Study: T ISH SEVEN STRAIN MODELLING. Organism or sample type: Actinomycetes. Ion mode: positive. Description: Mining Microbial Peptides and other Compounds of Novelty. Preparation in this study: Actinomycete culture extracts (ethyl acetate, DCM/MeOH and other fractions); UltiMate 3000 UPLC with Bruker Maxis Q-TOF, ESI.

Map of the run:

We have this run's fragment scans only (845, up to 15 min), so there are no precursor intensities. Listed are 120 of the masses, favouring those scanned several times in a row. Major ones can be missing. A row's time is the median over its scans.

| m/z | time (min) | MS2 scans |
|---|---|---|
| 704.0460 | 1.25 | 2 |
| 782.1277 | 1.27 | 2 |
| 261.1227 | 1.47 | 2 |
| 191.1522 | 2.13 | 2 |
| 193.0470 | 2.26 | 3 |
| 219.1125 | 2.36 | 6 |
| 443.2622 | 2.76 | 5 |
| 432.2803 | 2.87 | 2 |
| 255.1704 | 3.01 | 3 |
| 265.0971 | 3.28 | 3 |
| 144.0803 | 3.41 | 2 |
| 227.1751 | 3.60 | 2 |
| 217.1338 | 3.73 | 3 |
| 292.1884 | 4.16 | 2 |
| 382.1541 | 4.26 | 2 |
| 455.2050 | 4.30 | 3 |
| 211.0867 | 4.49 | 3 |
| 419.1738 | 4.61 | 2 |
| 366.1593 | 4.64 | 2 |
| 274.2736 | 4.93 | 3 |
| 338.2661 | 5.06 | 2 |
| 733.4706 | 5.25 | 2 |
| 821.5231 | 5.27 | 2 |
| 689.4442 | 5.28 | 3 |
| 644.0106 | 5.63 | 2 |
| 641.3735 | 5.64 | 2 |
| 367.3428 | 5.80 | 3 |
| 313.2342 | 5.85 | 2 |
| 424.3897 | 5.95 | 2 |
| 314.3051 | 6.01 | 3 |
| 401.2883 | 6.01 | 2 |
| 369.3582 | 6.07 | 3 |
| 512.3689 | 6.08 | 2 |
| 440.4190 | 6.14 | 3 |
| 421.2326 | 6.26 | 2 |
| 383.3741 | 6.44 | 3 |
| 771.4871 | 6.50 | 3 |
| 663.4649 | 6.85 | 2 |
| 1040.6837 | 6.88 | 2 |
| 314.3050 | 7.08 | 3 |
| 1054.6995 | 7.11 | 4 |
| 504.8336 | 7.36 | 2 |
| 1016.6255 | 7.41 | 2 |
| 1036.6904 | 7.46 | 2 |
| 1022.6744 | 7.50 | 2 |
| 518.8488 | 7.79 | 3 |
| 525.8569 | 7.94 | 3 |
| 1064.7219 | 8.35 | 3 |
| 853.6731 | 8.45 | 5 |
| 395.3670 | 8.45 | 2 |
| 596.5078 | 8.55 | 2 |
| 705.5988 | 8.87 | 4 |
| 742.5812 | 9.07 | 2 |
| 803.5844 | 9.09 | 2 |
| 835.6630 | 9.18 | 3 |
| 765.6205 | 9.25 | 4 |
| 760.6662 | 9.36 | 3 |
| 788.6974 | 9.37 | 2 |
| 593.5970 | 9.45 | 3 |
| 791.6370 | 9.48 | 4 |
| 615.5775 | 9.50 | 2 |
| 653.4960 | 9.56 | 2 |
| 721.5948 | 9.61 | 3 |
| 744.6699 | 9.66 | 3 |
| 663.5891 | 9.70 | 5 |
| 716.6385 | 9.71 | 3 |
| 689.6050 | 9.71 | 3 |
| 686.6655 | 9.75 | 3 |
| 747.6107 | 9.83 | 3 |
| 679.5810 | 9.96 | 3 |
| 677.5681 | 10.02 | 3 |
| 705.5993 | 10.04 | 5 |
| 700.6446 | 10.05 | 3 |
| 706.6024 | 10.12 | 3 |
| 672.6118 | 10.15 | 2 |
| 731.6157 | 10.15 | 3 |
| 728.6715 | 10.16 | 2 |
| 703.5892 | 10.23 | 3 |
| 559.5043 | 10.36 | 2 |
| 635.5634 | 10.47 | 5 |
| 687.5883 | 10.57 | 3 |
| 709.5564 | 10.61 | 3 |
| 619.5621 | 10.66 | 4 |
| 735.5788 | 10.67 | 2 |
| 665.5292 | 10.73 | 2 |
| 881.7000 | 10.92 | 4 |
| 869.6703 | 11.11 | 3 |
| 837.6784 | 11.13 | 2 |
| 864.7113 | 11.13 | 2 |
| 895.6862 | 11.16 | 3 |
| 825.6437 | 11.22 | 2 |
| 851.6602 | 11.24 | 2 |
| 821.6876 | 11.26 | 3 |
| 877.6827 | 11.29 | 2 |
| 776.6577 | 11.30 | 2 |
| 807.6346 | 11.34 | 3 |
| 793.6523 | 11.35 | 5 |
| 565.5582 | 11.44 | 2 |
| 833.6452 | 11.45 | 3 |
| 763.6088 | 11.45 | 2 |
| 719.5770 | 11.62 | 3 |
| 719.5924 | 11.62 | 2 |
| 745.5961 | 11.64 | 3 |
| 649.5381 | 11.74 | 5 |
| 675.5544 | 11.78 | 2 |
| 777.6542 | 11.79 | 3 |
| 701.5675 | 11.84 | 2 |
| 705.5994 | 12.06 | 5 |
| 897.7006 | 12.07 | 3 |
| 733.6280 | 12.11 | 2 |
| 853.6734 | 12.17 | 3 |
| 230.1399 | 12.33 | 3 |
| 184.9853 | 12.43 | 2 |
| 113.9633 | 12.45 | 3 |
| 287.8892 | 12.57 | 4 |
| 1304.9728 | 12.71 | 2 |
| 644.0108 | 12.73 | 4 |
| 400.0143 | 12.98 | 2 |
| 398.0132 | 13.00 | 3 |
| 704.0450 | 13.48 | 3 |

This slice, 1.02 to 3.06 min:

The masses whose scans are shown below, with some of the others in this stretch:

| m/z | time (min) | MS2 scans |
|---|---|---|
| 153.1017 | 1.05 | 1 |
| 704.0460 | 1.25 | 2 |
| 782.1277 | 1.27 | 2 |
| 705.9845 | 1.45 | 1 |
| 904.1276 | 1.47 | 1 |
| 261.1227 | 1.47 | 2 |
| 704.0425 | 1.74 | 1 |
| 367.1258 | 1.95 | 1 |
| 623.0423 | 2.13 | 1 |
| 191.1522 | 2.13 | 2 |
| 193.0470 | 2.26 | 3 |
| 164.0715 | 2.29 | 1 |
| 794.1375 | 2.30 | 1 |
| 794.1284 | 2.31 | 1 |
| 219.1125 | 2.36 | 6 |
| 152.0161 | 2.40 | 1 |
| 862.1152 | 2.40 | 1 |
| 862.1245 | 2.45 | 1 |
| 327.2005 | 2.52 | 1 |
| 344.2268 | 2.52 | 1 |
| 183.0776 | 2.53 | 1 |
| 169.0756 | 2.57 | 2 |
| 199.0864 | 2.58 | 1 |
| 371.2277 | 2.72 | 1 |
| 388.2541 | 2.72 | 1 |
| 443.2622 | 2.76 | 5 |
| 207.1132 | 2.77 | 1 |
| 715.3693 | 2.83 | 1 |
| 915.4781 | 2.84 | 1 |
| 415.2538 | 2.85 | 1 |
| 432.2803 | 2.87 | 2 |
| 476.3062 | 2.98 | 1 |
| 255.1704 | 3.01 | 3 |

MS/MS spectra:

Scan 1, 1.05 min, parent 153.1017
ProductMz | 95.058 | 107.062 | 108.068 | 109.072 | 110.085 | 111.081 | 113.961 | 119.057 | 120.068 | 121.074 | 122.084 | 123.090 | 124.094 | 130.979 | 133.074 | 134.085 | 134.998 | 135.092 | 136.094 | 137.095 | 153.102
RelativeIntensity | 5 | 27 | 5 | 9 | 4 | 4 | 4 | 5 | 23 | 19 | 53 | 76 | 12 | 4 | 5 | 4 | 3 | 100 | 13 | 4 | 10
C8H13N2O+; most likely C8H12N2O as [M+H]+. No structure assigned. Confidence 0.87. Class: Diazines. A better scan would help confirm this.
Candidates for C8H12N2O [M+H]+, with the chance of each: 2-(3,6-dimethylpyrazin-2-yl)ethanol, Cc1cnc(C)c(CCO)n1 (13%); CCc1cncc(CCO)n1 (in silico) (3%); Cc1cnc(CCO)c(C)n1 (in silico) (3%); CCc1cnc(CCO)cn1 (in silico) (3%); not listed (78%)
Fragment ions: 111.081 C7H11O+ (CH2N2 lost); 135.092 C8H11N2+ (H2O lost); 153.102 precursor

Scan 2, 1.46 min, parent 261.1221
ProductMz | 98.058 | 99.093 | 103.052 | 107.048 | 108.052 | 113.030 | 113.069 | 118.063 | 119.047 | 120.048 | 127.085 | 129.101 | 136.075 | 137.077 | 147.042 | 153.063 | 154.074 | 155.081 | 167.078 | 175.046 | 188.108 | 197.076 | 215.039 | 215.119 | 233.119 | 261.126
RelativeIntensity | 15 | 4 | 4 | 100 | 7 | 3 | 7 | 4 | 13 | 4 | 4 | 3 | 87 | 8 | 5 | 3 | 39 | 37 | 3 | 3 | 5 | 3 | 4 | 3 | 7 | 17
Tentative: cyclo(tyrosyl-prolyl) (C14H16N2O3, [M+H]+), c1(CC2N=C(O)C3CCCN3C2=O)ccc(O)cc1, or a close isomer.
Fragment ions: 107.048 C7H7O+ (C7H10N2O2 lost); 118.063 C8H8N+ (C6H9NO3 lost); 119.047 C8H7O+ (C6H10N2O2 lost); 127.085 C6H11N2O+ (C8H6O2 lost); 136.075 C8H10NO+ (C6H7NO2 lost); 155.081 C7H11N2O2+ (C7H6O lost); 188.108 C12H14NO+ (C2H3NO2 lost)

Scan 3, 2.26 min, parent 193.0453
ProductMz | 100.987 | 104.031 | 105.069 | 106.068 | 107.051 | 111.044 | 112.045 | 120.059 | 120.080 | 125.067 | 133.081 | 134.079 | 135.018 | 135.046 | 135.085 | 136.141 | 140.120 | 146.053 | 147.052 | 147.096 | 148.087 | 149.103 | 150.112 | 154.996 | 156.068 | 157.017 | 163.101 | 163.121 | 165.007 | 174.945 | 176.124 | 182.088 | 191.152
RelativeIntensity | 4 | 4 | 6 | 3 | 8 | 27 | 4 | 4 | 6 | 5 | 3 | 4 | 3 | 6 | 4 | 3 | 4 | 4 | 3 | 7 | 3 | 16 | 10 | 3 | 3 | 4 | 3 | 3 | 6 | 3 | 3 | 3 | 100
No confident formula. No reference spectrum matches.

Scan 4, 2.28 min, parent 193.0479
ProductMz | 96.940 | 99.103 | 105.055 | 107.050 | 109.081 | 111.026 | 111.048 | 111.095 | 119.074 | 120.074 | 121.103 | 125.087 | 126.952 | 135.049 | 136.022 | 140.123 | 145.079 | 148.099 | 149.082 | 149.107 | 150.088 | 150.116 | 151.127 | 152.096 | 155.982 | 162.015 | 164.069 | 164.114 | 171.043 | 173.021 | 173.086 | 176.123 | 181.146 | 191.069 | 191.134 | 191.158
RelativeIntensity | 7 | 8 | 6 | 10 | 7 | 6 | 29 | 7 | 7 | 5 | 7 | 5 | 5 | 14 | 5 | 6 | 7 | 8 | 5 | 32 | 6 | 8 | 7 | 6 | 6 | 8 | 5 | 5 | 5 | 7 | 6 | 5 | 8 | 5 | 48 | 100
Fragments with one fitting formula: 107.050 C7H7O+, 105.055 C4H9O3+. No confident formula. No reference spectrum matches.

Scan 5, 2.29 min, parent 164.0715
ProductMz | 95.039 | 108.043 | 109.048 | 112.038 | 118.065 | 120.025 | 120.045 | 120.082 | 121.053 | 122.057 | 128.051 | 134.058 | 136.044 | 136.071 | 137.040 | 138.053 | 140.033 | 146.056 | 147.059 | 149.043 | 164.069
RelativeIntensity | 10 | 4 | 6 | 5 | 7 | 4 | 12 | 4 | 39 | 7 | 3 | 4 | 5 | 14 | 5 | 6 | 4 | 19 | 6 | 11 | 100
The ion is C9H10NO2+. A better scan would help confirm this.

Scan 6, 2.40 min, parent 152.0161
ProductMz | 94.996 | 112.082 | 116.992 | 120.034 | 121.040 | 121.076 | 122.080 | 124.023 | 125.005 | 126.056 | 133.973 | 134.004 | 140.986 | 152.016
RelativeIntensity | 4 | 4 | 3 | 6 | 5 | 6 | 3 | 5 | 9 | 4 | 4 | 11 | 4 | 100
C7H6NOS+; most likely C7H5NOS as [M+H]+. No structure assigned.

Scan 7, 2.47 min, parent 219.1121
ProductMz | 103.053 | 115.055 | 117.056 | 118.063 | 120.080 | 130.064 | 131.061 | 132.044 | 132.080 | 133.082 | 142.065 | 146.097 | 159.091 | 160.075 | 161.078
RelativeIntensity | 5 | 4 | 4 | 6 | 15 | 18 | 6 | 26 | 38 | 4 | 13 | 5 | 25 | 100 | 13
C12H15N2O2+; most likely C12H14N2O2 as [M+H]+. No structure assigned. Confidence 0.95.
Candidates for C12H14N2O2 [M+H]+, with the chance of each: 1-acetyl-1,2,3,3a,8,8ahexahydropyrrolo[2,3-b]indol-3a-ol, CC(=O)N1CCC2(O)c3ccccc3NC12 (8%); N-[2-(2-oxo-1,3-dihydroindol-3-yl)ethyl]acetamide, CC(=O)NCCC1C(=O)Nc2ccccc21 (6%); N-Acetylserotonin, CC(=O)NCCc1c[nH]c2ccc(O)cc12 (3%); not listed (83%)
Fragment ions: 103.053 C8H7+ (C4H8N2O2 lost); 115.055 C9H7+ (C3H8N2O2 lost); 120.080 C8H10N+ (C4H5NO2 lost); 130.064 C9H8N+ (C3H7NO2 lost); 131.061 C8H7N2+ (C4H8O2 lost); 132.044 C8H6NO+ (C4H9NO lost); 132.080 C9H10N+ (C3H5NO2 lost); 142.065 C10H8N+ (C2H7NO2 lost); 146.097 C10H12N+ (C2H3NO2 lost); 159.091 C10H11N2+ (C2H4O2 lost); 160.075 C10H10NO+ (C2H5NO lost)

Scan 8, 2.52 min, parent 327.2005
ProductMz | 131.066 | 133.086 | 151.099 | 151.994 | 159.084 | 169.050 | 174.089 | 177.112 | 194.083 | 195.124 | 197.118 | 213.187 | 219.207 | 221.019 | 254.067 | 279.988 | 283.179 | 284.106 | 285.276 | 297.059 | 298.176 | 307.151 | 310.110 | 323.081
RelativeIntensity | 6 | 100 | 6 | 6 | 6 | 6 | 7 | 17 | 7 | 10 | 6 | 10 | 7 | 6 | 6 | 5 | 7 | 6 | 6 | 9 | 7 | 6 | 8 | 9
[M+H]+ of C14H30O8, probably heptaethylene glycol, OCCOCCOCCOCCOCCOCCOCCO. Confidence 0.71.
Candidates for C14H30O8 [M+H]+, with the chance of each: heptaethylene glycol, OCCOCCOCCOCCOCCOCCOCCO (71%); not listed (29%)
Fragment ions: 133.086 C6H13O3+ (C8H18O5 lost); 169.050 C8H9O4+; 177.112 C8H17O4+ (C6H14O4 lost); 197.118 C11H17O3+

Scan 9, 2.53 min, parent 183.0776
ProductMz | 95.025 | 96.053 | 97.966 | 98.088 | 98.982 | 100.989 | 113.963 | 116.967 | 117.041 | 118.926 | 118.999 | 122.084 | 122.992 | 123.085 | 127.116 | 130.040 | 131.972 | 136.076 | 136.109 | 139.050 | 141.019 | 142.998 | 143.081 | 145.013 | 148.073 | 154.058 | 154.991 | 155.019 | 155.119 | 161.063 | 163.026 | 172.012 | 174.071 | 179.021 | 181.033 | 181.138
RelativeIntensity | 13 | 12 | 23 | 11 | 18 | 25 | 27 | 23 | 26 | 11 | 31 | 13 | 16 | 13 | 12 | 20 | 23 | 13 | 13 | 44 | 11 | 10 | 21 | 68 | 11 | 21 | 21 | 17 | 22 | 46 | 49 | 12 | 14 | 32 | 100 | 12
Tentative composition C6H16O4P+. This spectrum alone may not be enough to confirm it. Some main peaks are unassigned, so the spectrum may be mixed.

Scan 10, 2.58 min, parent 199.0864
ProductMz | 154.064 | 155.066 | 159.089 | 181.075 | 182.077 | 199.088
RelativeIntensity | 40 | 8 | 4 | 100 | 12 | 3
C12H11N2O+; most likely C12H10N2O as [M+H]+. No structure assigned. Confidence 0.94.
Candidates for C12H10N2O [M+H]+, with the chance of each: OCc1nccc2c1[nH]c1ccccc12 (19%); 9H-pyrido[3,4-b]indol-3-ylmethanol, OCc1cc2c(cn1)[nH]c1ccccc12 (12%); not listed (69%)
Fragment ions: 154.064 C11H8N+ (CH3NO lost); 181.075 C12H9N2+ (H2O lost); 199.088 precursor

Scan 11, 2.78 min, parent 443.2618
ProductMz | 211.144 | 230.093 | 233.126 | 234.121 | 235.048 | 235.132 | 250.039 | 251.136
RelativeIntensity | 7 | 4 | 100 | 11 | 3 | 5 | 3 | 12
The ion is C22H36N4NaO4+. A better scan would help confirm this. Confidence 0.95.
Fragment ions: 235.132 C14H19O3+

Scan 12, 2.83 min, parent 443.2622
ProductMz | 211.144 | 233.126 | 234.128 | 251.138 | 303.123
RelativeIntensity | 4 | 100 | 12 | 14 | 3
The ion is C22H36N4NaO4+. Confidence 0.97.

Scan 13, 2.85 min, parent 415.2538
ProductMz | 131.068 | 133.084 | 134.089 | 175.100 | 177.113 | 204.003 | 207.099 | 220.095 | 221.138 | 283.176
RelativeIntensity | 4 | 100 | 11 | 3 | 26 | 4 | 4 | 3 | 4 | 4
[M+H]+ of C18H38O10, probably Nonaethylene glycol, OCCOCCOCCOCCOCCOCCOCCOCCOCCO. A better scan would help confirm this. Confidence 0.74.
Candidates for C18H38O10 [M+H]+, with the chance of each: Nonaethylene glycol, OCCOCCOCCOCCOCCOCCOCCOCCOCCO (74%); COCOCOCCCOCOCCCOCOCCCOCCOCCO (4%); not listed (22%)
Fragment ions: 133.084 C6H13O3+

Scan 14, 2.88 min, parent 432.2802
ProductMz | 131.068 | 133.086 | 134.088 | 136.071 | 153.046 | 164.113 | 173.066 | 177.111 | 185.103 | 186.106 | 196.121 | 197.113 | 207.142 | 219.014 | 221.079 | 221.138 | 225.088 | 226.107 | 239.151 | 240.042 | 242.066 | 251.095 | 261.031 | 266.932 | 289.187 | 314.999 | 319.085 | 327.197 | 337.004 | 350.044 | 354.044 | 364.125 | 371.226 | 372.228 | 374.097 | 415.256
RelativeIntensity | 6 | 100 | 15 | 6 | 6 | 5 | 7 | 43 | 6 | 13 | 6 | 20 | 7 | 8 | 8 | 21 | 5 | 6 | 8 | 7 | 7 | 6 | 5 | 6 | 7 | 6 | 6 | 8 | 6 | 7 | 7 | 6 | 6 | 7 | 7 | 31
Elutes with scan 13, and together they fit one molecule, C18H38O10, as [M+H]+ there and [M+NH4]+ here. The ion is then C18H42NO10+.
Fragment ions: 133.086 C6H13O3+; 177.111 C8H17O4+; 221.079 C12H13O4+; 221.138 C10H21O5+; 226.107 C11H16NO4+; 371.226 C16H35O9+ (C2H7NO lost)

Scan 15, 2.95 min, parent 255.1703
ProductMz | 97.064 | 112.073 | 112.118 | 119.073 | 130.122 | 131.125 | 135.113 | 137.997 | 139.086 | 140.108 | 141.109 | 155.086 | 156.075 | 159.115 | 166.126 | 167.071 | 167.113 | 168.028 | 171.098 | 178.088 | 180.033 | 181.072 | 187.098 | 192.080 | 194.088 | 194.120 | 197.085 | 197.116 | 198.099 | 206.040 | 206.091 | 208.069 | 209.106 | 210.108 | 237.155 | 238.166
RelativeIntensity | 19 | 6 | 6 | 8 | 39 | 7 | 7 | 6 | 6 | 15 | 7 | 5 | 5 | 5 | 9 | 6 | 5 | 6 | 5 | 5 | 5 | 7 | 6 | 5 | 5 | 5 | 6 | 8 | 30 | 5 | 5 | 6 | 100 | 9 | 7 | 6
Tentative composition C13H23N2O3+. A better scan would help confirm this.

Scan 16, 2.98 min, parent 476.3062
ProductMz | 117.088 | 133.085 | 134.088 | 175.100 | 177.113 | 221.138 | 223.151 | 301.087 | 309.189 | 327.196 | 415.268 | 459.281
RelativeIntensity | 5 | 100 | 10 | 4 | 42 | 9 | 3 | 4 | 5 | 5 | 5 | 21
The ion is C20H46NO11+. Confidence 0.99.
Fragment ions: 133.085 C6H13O3+; 221.138 C10H21O5+; 459.281 C20H43O11+ (NH3 lost)

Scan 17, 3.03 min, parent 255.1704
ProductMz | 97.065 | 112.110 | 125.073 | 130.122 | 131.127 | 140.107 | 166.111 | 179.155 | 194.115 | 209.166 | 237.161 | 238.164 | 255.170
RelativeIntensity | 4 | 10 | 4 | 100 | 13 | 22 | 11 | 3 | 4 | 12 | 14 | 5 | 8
C13H23N2O3+; most likely C13H22N2O3 as [M+H]+. No structure assigned. A better scan would help confirm this. Confidence 0.77.
Fragment ions: 112.110 C7H14N+ (C6H9NO3 lost); 130.122 C7H16NO+ (C6H7NO2 lost); 140.107 C8H14NO+ (C5H9NO2 lost); 255.170 precursor

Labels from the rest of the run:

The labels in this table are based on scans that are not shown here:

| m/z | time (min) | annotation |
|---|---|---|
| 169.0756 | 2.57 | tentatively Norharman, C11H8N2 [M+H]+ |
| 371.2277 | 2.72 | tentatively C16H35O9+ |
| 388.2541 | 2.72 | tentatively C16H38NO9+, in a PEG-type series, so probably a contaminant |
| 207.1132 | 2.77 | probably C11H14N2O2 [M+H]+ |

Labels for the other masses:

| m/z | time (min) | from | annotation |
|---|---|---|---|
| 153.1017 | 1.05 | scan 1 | probably C8H12N2O [M+H]+ |
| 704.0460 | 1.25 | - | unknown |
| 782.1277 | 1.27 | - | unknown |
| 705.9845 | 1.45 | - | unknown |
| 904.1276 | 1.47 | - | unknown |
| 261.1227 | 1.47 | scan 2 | tentatively cyclo(tyrosyl-prolyl) or an isomer, C14H16N2O3 [M+H]+ |
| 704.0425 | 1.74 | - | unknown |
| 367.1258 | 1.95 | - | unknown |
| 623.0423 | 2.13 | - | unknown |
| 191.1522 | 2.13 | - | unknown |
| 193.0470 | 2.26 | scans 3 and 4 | unknown |
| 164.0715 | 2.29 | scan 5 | probably C9H10NO2+ |
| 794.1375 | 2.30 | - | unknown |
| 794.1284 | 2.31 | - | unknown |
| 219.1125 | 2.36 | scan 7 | probably C12H14N2O2 [M+H]+ |
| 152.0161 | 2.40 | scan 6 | probably C7H5NOS [M+H]+ |
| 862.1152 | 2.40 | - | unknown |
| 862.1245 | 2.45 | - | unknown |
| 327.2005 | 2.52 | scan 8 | likely heptaethylene glycol, C14H30O8 [M+H]+, usually a lab contaminant |
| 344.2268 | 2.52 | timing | probably [M+NH4]+ of the molecule that gives 327.2005 (likely heptaethylene glycol), usually a lab contaminant |
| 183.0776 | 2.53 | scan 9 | tentatively C6H16O4P+ (the spectrum may be mixed) |
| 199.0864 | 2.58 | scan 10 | probably C12H10N2O [M+H]+ |
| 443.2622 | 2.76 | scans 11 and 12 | probably C22H36N4NaO4+ |
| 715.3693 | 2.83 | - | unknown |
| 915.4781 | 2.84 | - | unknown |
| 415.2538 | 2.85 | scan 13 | likely Nonaethylene glycol, C18H38O10 [M+H]+, usually a lab contaminant |
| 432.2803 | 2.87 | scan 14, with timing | probably [M+NH4]+ of the molecule that gives 415.2538 (likely Nonaethylene glycol), usually a lab contaminant |
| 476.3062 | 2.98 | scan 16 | C20H46NO11+, in a PEG-type series, so probably a contaminant |
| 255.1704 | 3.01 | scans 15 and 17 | probably C13H22N2O3 [M+H]+ |

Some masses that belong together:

- At 2.52 min, 2 masses probably come from one molecule, likely heptaethylene glycol (C14H30O8), usually a lab contaminant: 327.2005 [M+H]+ and 344.2268 [M+NH4]+.
- At 2.85 min, 2 masses probably come from one molecule, likely Nonaethylene glycol (C18H38O10), usually a lab contaminant: 415.2538 [M+H]+ and 432.2803 [M+NH4]+.